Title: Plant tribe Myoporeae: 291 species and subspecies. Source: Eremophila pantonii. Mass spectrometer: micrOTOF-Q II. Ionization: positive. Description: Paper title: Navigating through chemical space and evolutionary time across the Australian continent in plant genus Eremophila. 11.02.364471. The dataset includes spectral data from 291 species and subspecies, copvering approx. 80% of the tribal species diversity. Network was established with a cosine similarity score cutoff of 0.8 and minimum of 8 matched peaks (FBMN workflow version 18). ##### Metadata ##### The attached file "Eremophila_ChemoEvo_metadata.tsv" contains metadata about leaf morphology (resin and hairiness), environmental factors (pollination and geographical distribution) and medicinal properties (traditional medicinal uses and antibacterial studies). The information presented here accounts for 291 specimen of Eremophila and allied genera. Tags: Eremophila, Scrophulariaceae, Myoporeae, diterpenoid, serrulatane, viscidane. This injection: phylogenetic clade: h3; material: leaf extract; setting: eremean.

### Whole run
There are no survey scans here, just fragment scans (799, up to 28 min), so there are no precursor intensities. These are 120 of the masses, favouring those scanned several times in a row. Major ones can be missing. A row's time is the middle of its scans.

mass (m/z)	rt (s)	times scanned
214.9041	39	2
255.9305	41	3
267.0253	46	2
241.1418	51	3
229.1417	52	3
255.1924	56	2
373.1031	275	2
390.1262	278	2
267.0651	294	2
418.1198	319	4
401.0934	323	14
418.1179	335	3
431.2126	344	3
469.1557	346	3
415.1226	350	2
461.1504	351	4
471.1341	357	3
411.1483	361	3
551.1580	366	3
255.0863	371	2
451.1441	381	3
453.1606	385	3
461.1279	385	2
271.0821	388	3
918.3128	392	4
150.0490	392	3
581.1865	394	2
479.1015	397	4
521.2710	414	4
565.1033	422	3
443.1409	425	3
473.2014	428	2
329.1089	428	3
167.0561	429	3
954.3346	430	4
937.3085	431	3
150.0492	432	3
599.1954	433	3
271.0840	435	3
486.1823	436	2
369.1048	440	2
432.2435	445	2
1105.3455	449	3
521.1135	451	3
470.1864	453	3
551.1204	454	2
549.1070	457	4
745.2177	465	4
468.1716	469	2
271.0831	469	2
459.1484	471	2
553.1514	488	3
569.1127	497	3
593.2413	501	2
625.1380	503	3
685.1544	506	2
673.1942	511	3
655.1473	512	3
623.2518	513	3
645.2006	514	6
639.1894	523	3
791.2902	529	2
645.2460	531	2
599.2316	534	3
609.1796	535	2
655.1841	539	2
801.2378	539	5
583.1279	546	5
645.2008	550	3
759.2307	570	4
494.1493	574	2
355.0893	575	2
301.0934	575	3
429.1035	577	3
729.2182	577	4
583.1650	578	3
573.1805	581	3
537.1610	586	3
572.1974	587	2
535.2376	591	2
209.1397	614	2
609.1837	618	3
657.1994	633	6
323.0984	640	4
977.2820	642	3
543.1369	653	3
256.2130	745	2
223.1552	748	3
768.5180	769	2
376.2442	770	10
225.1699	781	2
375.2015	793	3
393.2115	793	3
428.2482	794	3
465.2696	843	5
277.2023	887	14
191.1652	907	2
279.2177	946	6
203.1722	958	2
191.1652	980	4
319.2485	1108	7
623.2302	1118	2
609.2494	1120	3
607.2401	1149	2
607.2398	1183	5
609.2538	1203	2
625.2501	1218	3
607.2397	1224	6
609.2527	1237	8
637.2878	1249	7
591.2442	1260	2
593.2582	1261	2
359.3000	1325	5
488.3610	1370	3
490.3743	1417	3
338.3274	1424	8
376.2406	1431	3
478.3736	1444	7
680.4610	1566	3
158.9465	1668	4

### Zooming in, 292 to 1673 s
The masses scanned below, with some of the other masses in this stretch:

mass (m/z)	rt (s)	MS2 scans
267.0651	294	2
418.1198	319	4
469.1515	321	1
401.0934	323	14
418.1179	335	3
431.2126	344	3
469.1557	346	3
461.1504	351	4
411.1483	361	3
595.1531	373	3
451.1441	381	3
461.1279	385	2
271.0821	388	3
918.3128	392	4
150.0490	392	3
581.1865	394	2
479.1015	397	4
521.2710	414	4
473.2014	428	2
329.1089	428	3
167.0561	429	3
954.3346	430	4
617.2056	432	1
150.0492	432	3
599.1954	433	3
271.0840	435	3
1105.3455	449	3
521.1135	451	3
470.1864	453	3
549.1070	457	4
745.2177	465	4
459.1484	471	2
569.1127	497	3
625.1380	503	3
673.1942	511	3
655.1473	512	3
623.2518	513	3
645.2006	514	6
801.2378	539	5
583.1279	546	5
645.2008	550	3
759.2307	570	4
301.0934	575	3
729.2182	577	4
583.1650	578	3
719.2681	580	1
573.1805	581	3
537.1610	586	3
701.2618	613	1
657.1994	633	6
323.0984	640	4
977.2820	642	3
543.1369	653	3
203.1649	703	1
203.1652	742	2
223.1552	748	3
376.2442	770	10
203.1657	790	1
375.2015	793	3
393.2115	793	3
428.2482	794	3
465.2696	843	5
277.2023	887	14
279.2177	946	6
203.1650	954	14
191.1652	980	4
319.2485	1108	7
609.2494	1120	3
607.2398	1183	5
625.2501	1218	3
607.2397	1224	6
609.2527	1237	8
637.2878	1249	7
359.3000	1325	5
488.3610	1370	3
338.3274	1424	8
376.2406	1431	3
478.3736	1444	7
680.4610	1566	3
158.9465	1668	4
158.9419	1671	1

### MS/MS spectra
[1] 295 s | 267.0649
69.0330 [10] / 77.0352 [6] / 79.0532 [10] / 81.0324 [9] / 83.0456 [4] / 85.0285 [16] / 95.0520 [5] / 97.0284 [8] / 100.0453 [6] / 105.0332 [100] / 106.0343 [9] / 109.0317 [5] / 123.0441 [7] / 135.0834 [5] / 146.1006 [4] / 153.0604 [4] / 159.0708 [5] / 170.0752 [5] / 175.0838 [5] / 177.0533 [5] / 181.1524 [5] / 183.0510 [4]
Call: Ion formula probably C16H11O4+. (p = 0.52).
Annotated peaks: m/z 69.0330 C4H5O+; m/z 81.0324 C5H5O+; m/z 85.0285 C4H5O2+; m/z 97.0284 C5H5O2+; m/z 105.0332 C7H5O+

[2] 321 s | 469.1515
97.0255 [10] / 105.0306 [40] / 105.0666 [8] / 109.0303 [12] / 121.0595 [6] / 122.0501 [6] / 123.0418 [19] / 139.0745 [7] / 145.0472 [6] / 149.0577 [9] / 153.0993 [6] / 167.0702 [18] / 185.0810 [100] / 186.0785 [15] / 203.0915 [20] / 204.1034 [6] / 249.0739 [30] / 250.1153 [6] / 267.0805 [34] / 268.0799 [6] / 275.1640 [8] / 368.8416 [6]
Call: Ion formula probably C18H29O14+. (p = 0.51).
Annotated peaks: m/z 139.0745 C8H11O2+; m/z 149.0577 C9H9O2+; m/z 167.0702 C9H11O3+; m/z 185.0810 C9H13O4+; m/z 203.0915 C9H15O5+; m/z 249.0739 C13H13O5+

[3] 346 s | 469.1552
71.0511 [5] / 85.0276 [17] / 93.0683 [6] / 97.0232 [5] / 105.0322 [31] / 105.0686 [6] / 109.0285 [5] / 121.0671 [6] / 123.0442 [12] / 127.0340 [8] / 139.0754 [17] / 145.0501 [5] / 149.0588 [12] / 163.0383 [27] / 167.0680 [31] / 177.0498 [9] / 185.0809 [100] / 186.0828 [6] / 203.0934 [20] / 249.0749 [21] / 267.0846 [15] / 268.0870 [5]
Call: Ion formula probably C18H29O14+. (p = 0.51).
Annotated peaks: m/z 85.0276 C4H5O2+; m/z 93.0683 C7H9+; m/z 105.0322 C7H5O+; m/z 105.0686 C8H9+; m/z 109.0285 C6H5O2+; m/z 123.0442 C7H7O2+; m/z 139.0754 C8H11O2+; m/z 145.0501 C6H9O4+; m/z 149.0588 C9H9O2+; m/z 163.0383 C9H7O3+; m/z 185.0809 C9H13O4+; m/z 203.0934 C9H15O5+; m/z 249.0749 C13H13O5+

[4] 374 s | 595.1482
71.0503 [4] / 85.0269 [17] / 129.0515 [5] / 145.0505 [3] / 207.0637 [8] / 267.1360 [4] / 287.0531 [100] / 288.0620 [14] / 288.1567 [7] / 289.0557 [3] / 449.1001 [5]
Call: [M+H]+ of C30H26O13; a weak lead is Tiliroside, O=C(C=Cc1ccc(O)cc1)OCC1OC(Oc2c(-c3ccc(O)cc3)oc3cc(O)cc(O)c3c2=O)C(O)C(O)C1O or something close to it. (p = 0.65).
Candidates for C30H26O13 [M+H]+, with the chance of each: Tiliroside, O=C(C=Cc1ccc(O)cc1)OCC1OC(Oc2c(-c3ccc(O)cc3)oc3cc(O)cc(O)c3c2=O)C(O)C(O)C1O 0.38; none of these 0.62
Annotated peaks: m/z 85.0269 C4H5O2+; m/z 207.0637 C11H11O4+; m/z 287.0531 C15H11O6+; m/z 449.1001 C28H17O6+

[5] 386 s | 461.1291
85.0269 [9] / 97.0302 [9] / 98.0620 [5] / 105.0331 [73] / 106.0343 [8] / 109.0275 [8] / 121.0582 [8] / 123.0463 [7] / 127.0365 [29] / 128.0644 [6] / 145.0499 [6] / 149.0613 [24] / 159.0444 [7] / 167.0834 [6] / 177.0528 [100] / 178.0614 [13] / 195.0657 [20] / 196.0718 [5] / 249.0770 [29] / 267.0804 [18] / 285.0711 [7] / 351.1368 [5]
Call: Likely formula C19H24O13 ([M+H]+, ion C19H25O13+). (p = 0.72).
Annotated peaks: m/z 85.0269 C4H5O2+; m/z 105.0331 C7H5O+; m/z 109.0275 C6H5O2+; m/z 145.0499 C6H9O4+; m/z 149.0613 C9H9O2+; m/z 159.0444 C10H7O2+; m/z 167.0834 C13H11+; m/z 177.0528 C10H9O3+; m/z 195.0657 C10H11O4+; m/z 249.0770 C13H13O5+

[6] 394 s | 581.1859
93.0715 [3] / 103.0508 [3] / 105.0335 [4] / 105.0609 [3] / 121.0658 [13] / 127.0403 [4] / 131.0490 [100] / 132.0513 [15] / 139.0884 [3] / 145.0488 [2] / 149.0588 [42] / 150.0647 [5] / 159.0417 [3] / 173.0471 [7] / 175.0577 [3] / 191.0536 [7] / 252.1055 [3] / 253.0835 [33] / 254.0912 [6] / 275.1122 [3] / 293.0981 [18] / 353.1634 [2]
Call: Ion formula probably C27H33O14+. This scan alone may not settle the call. (p = 0.72).
Annotated peaks: m/z 105.0335 C7H5O+; m/z 121.0658 C8H9O+; m/z 131.0490 C9H7O+; m/z 149.0588 C9H9O2+; m/z 191.0536 C7H11O6+; m/z 253.0835 C16H13O3+; m/z 293.0981 C22H13O+

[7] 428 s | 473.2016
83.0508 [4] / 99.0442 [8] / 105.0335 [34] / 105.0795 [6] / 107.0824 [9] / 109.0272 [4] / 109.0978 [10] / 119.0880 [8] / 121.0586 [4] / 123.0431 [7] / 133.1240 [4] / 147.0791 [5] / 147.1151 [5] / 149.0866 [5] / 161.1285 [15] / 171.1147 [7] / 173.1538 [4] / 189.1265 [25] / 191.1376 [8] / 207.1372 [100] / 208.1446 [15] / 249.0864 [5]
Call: Ion formula probably C22H33O11+. (p = 0.83).
Annotated peaks: m/z 83.0508 C5H7O+; m/z 99.0442 C5H7O2+; m/z 105.0335 C7H5O+; m/z 123.0431 C7H7O2+; m/z 133.1240 C7H17O2+; m/z 147.0791 C10H11O+; m/z 147.1151 C11H15+; m/z 171.1147 C13H15+; m/z 189.1265 C13H17O+; m/z 207.1372 C13H19O2+

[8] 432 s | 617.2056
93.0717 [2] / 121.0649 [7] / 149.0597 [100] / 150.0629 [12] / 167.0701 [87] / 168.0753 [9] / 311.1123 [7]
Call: Ion formula probably C27H37O16+. (p = 0.51).
Annotated peaks: m/z 121.0649 C8H9O+; m/z 149.0597 C9H9O2+; m/z 167.0701 C9H11O3+; m/z 311.1123 C15H19O7+

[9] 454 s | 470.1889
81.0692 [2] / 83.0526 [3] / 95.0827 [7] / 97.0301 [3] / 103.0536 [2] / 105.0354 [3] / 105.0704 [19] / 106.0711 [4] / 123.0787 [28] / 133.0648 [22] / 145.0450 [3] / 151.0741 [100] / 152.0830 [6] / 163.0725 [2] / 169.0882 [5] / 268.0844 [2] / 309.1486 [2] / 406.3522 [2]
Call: Likely formula C18H28O13 ([M+NH4]+, ion C18H32NO13+). (p = 0.70).
Annotated peaks: m/z 105.0704 C8H9+; m/z 123.0787 C8H11O+; m/z 133.0648 C9H9O+; m/z 151.0741 C9H11O2+

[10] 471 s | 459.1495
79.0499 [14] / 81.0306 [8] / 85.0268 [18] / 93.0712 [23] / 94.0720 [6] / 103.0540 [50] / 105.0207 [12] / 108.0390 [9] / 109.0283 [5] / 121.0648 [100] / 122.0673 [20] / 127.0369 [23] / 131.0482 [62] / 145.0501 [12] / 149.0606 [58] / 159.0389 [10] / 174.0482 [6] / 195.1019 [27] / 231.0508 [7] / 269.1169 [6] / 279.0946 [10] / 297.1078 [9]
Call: Ion formula probably C20H27O12+. (p = 0.51).
Annotated peaks: m/z 85.0268 C4H5O2+; m/z 93.0712 C7H9+; m/z 103.0540 C8H7+; m/z 109.0283 C6H5O2+; m/z 121.0648 C8H9O+; m/z 127.0369 C6H7O3+; m/z 131.0482 C9H7O+; m/z 145.0501 C6H9O4+; m/z 149.0606 C9H9O2+; m/z 195.1019 C11H15O3+; m/z 231.0508 C9H11O7+; m/z 269.1169 C17H17O3+

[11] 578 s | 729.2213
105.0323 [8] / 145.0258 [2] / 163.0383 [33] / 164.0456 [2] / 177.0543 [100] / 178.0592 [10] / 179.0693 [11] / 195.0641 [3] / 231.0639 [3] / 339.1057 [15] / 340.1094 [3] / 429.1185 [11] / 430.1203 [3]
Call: Ion formula probably C32H41O19+. (p = 0.65).
Annotated peaks: m/z 105.0323 C7H5O+; m/z 163.0383 C9H7O3+; m/z 177.0543 C10H9O3+; m/z 179.0693 C10H11O3+; m/z 339.1057 C16H19O8+

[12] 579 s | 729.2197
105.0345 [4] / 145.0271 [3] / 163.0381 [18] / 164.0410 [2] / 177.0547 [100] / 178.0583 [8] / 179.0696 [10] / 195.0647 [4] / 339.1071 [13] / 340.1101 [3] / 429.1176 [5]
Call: Ion formula probably C32H41O19+. (p = 0.65).
Annotated peaks: m/z 105.0345 C7H5O+; m/z 163.0381 C9H7O3+; m/z 177.0547 C10H9O3+; m/z 179.0696 C10H11O3+; m/z 339.1071 C16H19O8+; m/z 429.1176 C22H21O9+

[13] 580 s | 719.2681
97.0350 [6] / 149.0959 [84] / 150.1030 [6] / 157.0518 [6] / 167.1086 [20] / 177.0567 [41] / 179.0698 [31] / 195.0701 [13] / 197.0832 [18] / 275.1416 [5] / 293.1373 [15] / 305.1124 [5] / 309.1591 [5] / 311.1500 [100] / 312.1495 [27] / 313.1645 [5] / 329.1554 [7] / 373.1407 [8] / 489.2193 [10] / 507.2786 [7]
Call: Ion formula probably C32H47O18+. (p = 0.81).
Annotated peaks: m/z 149.0959 C10H13O+; m/z 179.0698 C10H11O3+; m/z 275.1416 C20H19O+; m/z 293.1373 C16H21O5+; m/z 311.1500 C16H23O6+; m/z 313.1645 C16H25O6+; m/z 373.1407 C24H21O4+; m/z 489.2193 C19H37O14+

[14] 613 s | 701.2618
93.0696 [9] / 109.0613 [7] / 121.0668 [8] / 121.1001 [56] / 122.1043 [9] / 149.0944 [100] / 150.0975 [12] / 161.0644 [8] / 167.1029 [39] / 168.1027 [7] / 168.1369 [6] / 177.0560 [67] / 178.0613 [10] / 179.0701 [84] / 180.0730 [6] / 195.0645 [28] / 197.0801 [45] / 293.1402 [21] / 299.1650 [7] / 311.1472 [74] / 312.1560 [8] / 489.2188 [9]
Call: Ion formula probably C32H45O17+. (p = 0.57).
Annotated peaks: m/z 93.0696 C7H9+; m/z 121.1001 C9H13+; m/z 149.0944 C10H13O+; m/z 177.0560 C10H9O3+; m/z 179.0701 C10H11O3+; m/z 195.0645 C10H11O4+; m/z 197.0801 C10H13O4+; m/z 293.1402 C16H21O5+; m/z 299.1650 C19H23O3+; m/z 311.1472 C16H23O6+; m/z 489.2188 C19H37O14+

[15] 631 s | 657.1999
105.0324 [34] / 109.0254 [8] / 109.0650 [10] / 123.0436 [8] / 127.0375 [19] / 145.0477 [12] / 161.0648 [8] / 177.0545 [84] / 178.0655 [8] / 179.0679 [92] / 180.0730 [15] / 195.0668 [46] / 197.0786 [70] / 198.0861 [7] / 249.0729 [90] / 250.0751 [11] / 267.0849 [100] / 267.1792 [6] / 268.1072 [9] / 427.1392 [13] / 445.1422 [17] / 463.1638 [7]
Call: Likely formula C29H36O17 ([M+H]+, ion C29H37O17+). (p = 0.74).
Annotated peaks: m/z 105.0324 C7H5O+; m/z 109.0650 C7H9O+; m/z 123.0436 C7H7O2+; m/z 127.0375 C6H7O3+; m/z 145.0477 C6H9O4+; m/z 177.0545 C10H9O3+; m/z 179.0679 C10H11O3+; m/z 195.0668 C10H11O4+; m/z 197.0786 C10H13O4+; m/z 249.0729 C13H13O5+; m/z 267.0849 C13H15O6+; m/z 267.1792 C12H27O6+

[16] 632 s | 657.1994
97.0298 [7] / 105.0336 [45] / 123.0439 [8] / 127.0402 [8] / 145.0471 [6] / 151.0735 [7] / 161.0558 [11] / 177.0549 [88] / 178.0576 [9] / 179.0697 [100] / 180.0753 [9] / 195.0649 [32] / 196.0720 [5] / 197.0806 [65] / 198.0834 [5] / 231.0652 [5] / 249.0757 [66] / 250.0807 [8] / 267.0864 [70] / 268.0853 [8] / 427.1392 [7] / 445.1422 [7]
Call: Likely formula C29H36O17 ([M+H]+, ion C29H37O17+). (p = 0.74).
Annotated peaks: m/z 97.0298 C5H5O2+; m/z 105.0336 C7H5O+; m/z 123.0439 C7H7O2+; m/z 127.0402 C6H7O3+; m/z 151.0735 C9H11O2+; m/z 177.0549 C10H9O3+; m/z 179.0697 C10H11O3+; m/z 195.0649 C10H11O4+; m/z 197.0806 C10H13O4+; m/z 231.0652 C13H11O4+; m/z 249.0757 C13H13O5+; m/z 267.0864 C13H15O6+

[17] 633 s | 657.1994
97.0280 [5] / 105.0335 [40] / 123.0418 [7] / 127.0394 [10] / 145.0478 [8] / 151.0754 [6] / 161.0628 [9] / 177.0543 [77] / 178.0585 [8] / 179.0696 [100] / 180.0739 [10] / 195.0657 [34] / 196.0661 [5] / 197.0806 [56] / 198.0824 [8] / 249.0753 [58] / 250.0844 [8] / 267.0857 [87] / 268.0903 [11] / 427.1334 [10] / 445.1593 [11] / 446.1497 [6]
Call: Likely formula C29H36O17 ([M+H]+, ion C29H37O17+). (p = 0.74).
Annotated peaks: m/z 97.0280 C5H5O2+; m/z 105.0335 C7H5O+; m/z 127.0394 C6H7O3+; m/z 145.0478 C6H9O4+; m/z 151.0754 C9H11O2+; m/z 177.0543 C10H9O3+; m/z 179.0696 C10H11O3+; m/z 195.0657 C10H11O4+; m/z 197.0806 C10H13O4+; m/z 249.0753 C13H13O5+; m/z 267.0857 C13H15O6+

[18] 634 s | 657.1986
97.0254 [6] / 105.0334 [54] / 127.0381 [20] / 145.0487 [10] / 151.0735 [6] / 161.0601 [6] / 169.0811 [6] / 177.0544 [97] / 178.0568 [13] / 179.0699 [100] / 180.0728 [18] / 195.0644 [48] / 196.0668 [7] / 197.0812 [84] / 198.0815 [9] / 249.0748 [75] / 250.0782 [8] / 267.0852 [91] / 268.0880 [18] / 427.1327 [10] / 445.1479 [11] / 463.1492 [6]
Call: Likely formula C29H36O17 ([M+H]+, ion C29H37O17+). (p = 0.74). Likely class: Prenol lipids.
Annotated peaks: m/z 105.0334 C7H5O+; m/z 127.0381 C6H7O3+; m/z 145.0487 C6H9O4+; m/z 151.0735 C9H11O2+; m/z 161.0601 C10H9O2+; m/z 177.0544 C10H9O3+; m/z 179.0699 C10H11O3+; m/z 195.0644 C10H11O4+; m/z 197.0812 C10H13O4+; m/z 249.0748 C13H13O5+; m/z 267.0852 C13H15O6+; m/z 427.1327 C12H27O16+; m/z 445.1479 C23H25O9+; m/z 463.1492 C19H27O13+

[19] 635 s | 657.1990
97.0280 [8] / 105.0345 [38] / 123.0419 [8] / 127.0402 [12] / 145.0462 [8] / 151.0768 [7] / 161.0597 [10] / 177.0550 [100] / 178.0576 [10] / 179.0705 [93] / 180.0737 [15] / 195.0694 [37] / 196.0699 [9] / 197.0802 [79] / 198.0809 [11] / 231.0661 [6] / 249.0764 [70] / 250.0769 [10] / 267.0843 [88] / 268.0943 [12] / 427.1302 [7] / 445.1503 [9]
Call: Likely formula C29H36O17 ([M+H]+, ion C29H37O17+). (p = 0.74). Likely class: Prenol lipids.
Annotated peaks: m/z 97.0280 C5H5O2+; m/z 105.0345 C7H5O+; m/z 127.0402 C6H7O3+; m/z 151.0768 C9H11O2+; m/z 161.0597 C10H9O2+; m/z 177.0550 C10H9O3+; m/z 179.0705 C10H11O3+; m/z 197.0802 C10H13O4+; m/z 231.0661 C13H11O4+; m/z 249.0764 C13H13O5+; m/z 267.0843 C13H15O6+; m/z 427.1302 C12H27O16+

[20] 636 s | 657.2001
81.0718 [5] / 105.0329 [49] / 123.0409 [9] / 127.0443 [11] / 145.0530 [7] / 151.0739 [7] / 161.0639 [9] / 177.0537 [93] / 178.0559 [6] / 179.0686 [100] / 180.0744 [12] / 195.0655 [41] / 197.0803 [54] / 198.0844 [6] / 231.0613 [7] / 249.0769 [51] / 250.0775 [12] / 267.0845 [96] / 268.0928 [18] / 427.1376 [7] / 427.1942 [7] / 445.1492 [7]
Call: Likely formula C29H36O17 ([M+H]+, ion C29H37O17+). (p = 0.74).
Annotated peaks: m/z 105.0329 C7H5O+; m/z 151.0739 C9H11O2+; m/z 177.0537 C10H9O3+; m/z 179.0686 C10H11O3+; m/z 195.0655 C10H11O4+; m/z 197.0803 C10H13O4+; m/z 249.0769 C13H13O5+; m/z 267.0845 C13H15O6+; m/z 427.1376 C23H23O8+; m/z 445.1492 C23H25O9+

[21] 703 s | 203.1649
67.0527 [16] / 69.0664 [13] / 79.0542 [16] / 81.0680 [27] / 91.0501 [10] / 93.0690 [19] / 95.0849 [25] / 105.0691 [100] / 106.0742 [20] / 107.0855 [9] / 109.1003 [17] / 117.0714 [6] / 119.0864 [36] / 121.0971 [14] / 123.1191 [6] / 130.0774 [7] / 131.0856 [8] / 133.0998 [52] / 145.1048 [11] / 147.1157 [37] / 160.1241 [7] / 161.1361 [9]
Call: Ion formula probably C11H23O3+. This scan alone may not settle the call. (p = 0.72).
Annotated peaks: m/z 67.0527 C5H7+; m/z 79.0542 C6H7+; m/z 81.0680 C6H9+; m/z 93.0690 C7H9+; m/z 95.0849 C7H11+; m/z 105.0691 C8H9+; m/z 107.0855 C8H11+; m/z 109.1003 C8H13+; m/z 119.0864 C9H11+; m/z 133.0998 C10H13+

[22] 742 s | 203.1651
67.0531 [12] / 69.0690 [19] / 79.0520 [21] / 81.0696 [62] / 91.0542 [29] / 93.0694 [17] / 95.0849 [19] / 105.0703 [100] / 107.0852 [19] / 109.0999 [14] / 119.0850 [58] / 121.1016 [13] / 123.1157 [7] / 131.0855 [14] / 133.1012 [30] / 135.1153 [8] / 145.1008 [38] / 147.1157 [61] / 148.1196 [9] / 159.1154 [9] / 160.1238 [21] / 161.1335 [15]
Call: Ion formula C11H23O3+; adduct and structure open. This scan alone may not settle the call. (p = 0.91).
Annotated peaks: m/z 67.0531 C5H7+; m/z 69.0690 C5H9+; m/z 81.0696 C6H9+; m/z 91.0542 C7H7+; m/z 93.0694 C7H9+; m/z 95.0849 C7H11+; m/z 105.0703 C8H9+; m/z 107.0852 C8H11+; m/z 109.0999 C8H13+; m/z 119.0850 C9H11+; m/z 121.1016 C9H13+; m/z 123.1157 C9H15+; m/z 133.1012 C10H13+; m/z 135.1153 C10H15+

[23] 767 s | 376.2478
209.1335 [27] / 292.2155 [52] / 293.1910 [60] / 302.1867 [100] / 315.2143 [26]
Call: Ion formula probably C22H34NO4+. This scan alone may not settle the call. (p = 0.78).
Annotated peaks: m/z 293.1910 C21H25O+

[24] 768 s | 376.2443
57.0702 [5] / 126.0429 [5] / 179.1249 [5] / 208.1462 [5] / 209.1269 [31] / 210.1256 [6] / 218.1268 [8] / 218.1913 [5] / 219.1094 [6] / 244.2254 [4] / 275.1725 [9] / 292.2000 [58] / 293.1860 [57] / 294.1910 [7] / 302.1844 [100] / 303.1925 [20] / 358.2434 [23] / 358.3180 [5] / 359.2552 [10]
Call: Ion formula probably C22H34NO4+. This scan alone may not settle the call. (p = 0.77).
Annotated peaks: m/z 57.0702 C4H9+; m/z 218.1913 C15H24N+; m/z 244.2254 C14H30NO2+; m/z 303.1925 C19H27O3+

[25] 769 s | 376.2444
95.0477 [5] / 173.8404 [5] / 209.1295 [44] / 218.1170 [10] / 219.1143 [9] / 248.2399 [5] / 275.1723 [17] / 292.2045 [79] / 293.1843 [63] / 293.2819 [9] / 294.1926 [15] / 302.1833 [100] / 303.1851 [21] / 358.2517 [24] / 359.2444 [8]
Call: Ion formula probably C22H34NO4+. This scan alone may not settle the call.

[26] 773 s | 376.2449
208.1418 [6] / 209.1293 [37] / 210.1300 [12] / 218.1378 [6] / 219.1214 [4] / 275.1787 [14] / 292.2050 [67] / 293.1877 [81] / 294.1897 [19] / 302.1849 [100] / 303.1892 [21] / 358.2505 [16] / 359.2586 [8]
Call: Ion formula probably C22H34NO4+. This scan alone may not settle the call. (p = 0.58).
Annotated peaks: m/z 218.1378 C10H20NO4+; m/z 275.1787 C21H23+; m/z 292.2050 C21H26N+; m/z 293.1877 C21H25O+

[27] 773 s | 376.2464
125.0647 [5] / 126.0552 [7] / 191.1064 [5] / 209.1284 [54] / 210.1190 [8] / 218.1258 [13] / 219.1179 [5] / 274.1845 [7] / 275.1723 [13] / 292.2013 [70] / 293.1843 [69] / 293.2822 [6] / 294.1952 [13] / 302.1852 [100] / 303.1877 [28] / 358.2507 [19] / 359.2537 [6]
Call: Ion formula probably C22H34NO4+. This scan alone may not settle the call.

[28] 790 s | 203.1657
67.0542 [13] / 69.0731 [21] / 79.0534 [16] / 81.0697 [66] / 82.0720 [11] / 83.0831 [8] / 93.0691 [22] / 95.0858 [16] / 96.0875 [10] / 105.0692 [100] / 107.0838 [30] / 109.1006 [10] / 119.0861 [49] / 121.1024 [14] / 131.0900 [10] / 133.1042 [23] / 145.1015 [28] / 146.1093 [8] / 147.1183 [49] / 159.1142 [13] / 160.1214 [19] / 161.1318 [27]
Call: Ion formula probably C11H23O3+. This scan alone may not settle the call. (p = 0.59).
Annotated peaks: m/z 67.0542 C5H7+; m/z 79.0534 C6H7+; m/z 81.0697 C6H9+; m/z 93.0691 C7H9+; m/z 95.0858 C7H11+; m/z 105.0692 C8H9+; m/z 107.0838 C8H11+; m/z 109.1006 C8H13+; m/z 119.0861 C9H11+; m/z 121.1024 C9H13+

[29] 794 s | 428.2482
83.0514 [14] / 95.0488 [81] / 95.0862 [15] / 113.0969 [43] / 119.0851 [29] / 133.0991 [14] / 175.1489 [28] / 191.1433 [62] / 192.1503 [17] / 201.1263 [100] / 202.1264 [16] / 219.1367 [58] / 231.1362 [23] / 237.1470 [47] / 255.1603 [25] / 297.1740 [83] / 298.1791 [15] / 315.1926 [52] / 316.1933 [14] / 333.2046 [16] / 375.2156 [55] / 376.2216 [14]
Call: Ion formula probably C18H38NO10+. The call may need more than this one scan. (p = 0.60).
Annotated peaks: m/z 95.0488 C6H7O+; m/z 95.0862 C7H11+; m/z 113.0969 C7H13O+; m/z 119.0851 C9H11+; m/z 175.1489 C13H19+; m/z 191.1433 C13H19O+; m/z 201.1263 C14H17O+; m/z 219.1367 C14H19O2+; m/z 231.1362 C15H19O2+

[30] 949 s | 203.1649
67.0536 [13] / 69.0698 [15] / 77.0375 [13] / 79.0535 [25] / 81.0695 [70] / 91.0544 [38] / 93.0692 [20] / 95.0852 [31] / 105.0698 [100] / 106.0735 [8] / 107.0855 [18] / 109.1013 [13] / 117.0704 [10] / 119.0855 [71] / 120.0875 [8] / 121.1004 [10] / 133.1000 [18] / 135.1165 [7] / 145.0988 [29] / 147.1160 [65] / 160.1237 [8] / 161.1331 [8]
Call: Ion formula C11H23O3+; adduct and structure open. This scan alone may not settle the call. (p = 0.94).
Annotated peaks: m/z 67.0536 C5H7+; m/z 69.0698 C5H9+; m/z 77.0375 C6H5+; m/z 79.0535 C6H7+; m/z 81.0695 C6H9+; m/z 91.0544 C7H7+; m/z 93.0692 C7H9+; m/z 95.0852 C7H11+; m/z 105.0698 C8H9+; m/z 107.0855 C8H11+; m/z 109.1013 C8H13+; m/z 119.0855 C9H11+; m/z 121.1004 C9H13+; m/z 133.1000 C10H13+; m/z 135.1165 C10H15+

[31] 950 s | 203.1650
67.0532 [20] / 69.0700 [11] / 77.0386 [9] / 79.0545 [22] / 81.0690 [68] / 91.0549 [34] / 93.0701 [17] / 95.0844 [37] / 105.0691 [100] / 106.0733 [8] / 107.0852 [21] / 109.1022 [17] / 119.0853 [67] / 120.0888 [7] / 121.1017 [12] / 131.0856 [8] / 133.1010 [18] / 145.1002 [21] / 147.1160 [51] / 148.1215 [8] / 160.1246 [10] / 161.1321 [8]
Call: Ion formula C11H23O3+; adduct and structure open. This scan alone may not settle the call. (p = 0.95).
Annotated peaks: m/z 67.0532 C5H7+; m/z 69.0700 C5H9+; m/z 77.0386 C6H5+; m/z 79.0545 C6H7+; m/z 81.0690 C6H9+; m/z 91.0549 C7H7+; m/z 93.0701 C7H9+; m/z 95.0844 C7H11+; m/z 105.0691 C8H9+; m/z 107.0852 C8H11+; m/z 109.1022 C8H13+; m/z 119.0853 C9H11+; m/z 121.1017 C9H13+; m/z 133.1010 C10H13+

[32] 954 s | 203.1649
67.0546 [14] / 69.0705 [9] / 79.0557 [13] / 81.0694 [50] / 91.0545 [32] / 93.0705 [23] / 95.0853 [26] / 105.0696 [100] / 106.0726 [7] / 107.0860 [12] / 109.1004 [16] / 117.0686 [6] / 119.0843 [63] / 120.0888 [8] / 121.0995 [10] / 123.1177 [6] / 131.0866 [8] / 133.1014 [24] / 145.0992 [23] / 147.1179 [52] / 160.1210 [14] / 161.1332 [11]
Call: Ion formula C11H23O3+; adduct and structure open. This scan alone may not settle the call. (p = 0.95).
Annotated peaks: m/z 67.0546 C5H7+; m/z 69.0705 C5H9+; m/z 79.0557 C6H7+; m/z 81.0694 C6H9+; m/z 91.0545 C7H7+; m/z 93.0705 C7H9+; m/z 95.0853 C7H11+; m/z 105.0696 C8H9+; m/z 107.0860 C8H11+; m/z 109.1004 C8H13+; m/z 119.0843 C9H11+; m/z 121.0995 C9H13+; m/z 123.1177 C9H15+; m/z 133.1014 C10H13+

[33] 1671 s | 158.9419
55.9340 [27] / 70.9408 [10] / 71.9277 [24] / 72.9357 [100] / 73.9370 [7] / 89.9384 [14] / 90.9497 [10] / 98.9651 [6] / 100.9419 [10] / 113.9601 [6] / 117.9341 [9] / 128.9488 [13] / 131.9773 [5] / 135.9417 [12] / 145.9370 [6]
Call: Reads as inorganic or metal-containing ion. (p = 0.80)

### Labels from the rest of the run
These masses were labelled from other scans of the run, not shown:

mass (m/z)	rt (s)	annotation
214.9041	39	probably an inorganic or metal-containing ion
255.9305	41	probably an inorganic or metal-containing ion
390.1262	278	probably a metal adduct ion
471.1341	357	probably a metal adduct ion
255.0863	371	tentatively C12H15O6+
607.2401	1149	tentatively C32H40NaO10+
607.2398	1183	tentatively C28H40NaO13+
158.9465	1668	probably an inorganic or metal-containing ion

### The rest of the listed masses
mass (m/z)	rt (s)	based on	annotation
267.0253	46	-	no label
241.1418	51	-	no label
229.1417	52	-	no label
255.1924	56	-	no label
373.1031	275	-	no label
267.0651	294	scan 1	tentatively C16H11O4+
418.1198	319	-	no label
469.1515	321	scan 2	tentatively C18H29O14+
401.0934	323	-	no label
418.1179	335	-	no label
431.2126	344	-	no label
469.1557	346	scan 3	tentatively C18H29O14+
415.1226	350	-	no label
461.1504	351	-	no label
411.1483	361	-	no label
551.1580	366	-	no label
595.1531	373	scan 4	tentatively Tiliroside or an isomer, C30H26O13 [M+H]+
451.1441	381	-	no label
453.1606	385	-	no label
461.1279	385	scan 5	probably C19H24O13 [M+H]+
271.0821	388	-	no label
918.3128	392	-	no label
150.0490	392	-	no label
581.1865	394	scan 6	tentatively C27H33O14+
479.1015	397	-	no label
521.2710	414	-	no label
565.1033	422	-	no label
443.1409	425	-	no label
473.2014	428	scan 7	tentatively C22H33O11+
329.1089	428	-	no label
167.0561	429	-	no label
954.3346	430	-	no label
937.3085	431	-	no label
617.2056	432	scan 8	tentatively C27H37O16+
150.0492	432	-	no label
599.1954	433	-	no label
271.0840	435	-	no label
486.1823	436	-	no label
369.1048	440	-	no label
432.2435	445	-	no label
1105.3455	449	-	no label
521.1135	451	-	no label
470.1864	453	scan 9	probably C18H28O13 [M+NH4]+
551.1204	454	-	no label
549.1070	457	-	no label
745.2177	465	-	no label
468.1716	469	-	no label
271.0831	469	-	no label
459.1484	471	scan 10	tentatively C20H27O12+
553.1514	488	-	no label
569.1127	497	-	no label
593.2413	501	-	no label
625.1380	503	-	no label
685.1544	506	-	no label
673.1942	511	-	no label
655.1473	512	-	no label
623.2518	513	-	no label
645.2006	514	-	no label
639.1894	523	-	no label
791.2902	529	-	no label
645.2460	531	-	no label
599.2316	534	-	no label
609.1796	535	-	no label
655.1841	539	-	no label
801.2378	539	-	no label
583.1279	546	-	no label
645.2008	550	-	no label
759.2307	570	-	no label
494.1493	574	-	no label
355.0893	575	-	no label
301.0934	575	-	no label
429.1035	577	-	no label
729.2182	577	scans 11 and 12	tentatively C32H41O19+
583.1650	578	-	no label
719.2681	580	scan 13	tentatively C32H47O18+
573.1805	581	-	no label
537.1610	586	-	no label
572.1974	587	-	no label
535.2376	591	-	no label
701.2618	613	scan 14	tentatively C32H45O17+
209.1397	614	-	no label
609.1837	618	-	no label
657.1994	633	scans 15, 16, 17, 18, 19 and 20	probably C29H36O17 [M+H]+
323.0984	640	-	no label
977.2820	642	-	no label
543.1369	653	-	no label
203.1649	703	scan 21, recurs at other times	tentatively C11H23O3+ (perhaps background, or a peak's tail)
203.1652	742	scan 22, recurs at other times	probably C11H23O3+ (perhaps background, or a peak's tail)
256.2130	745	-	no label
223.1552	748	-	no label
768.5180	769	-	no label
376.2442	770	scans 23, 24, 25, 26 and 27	tentatively C22H34NO4+
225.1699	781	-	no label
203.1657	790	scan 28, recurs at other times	tentatively C11H23O3+ (perhaps background, or a peak's tail)
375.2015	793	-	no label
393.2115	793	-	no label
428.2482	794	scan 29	tentatively C18H38NO10+
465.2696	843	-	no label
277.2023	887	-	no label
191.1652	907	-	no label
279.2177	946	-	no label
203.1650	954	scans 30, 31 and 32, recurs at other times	probably C11H23O3+ (perhaps background, or a peak's tail)
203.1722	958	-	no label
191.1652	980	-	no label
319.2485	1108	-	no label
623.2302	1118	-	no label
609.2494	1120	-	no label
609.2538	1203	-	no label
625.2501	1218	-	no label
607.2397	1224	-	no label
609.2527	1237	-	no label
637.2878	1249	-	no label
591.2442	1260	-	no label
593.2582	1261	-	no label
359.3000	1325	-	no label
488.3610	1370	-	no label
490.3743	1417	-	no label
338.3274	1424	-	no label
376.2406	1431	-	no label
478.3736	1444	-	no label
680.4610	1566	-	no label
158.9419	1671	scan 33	probably an inorganic or metal-containing ion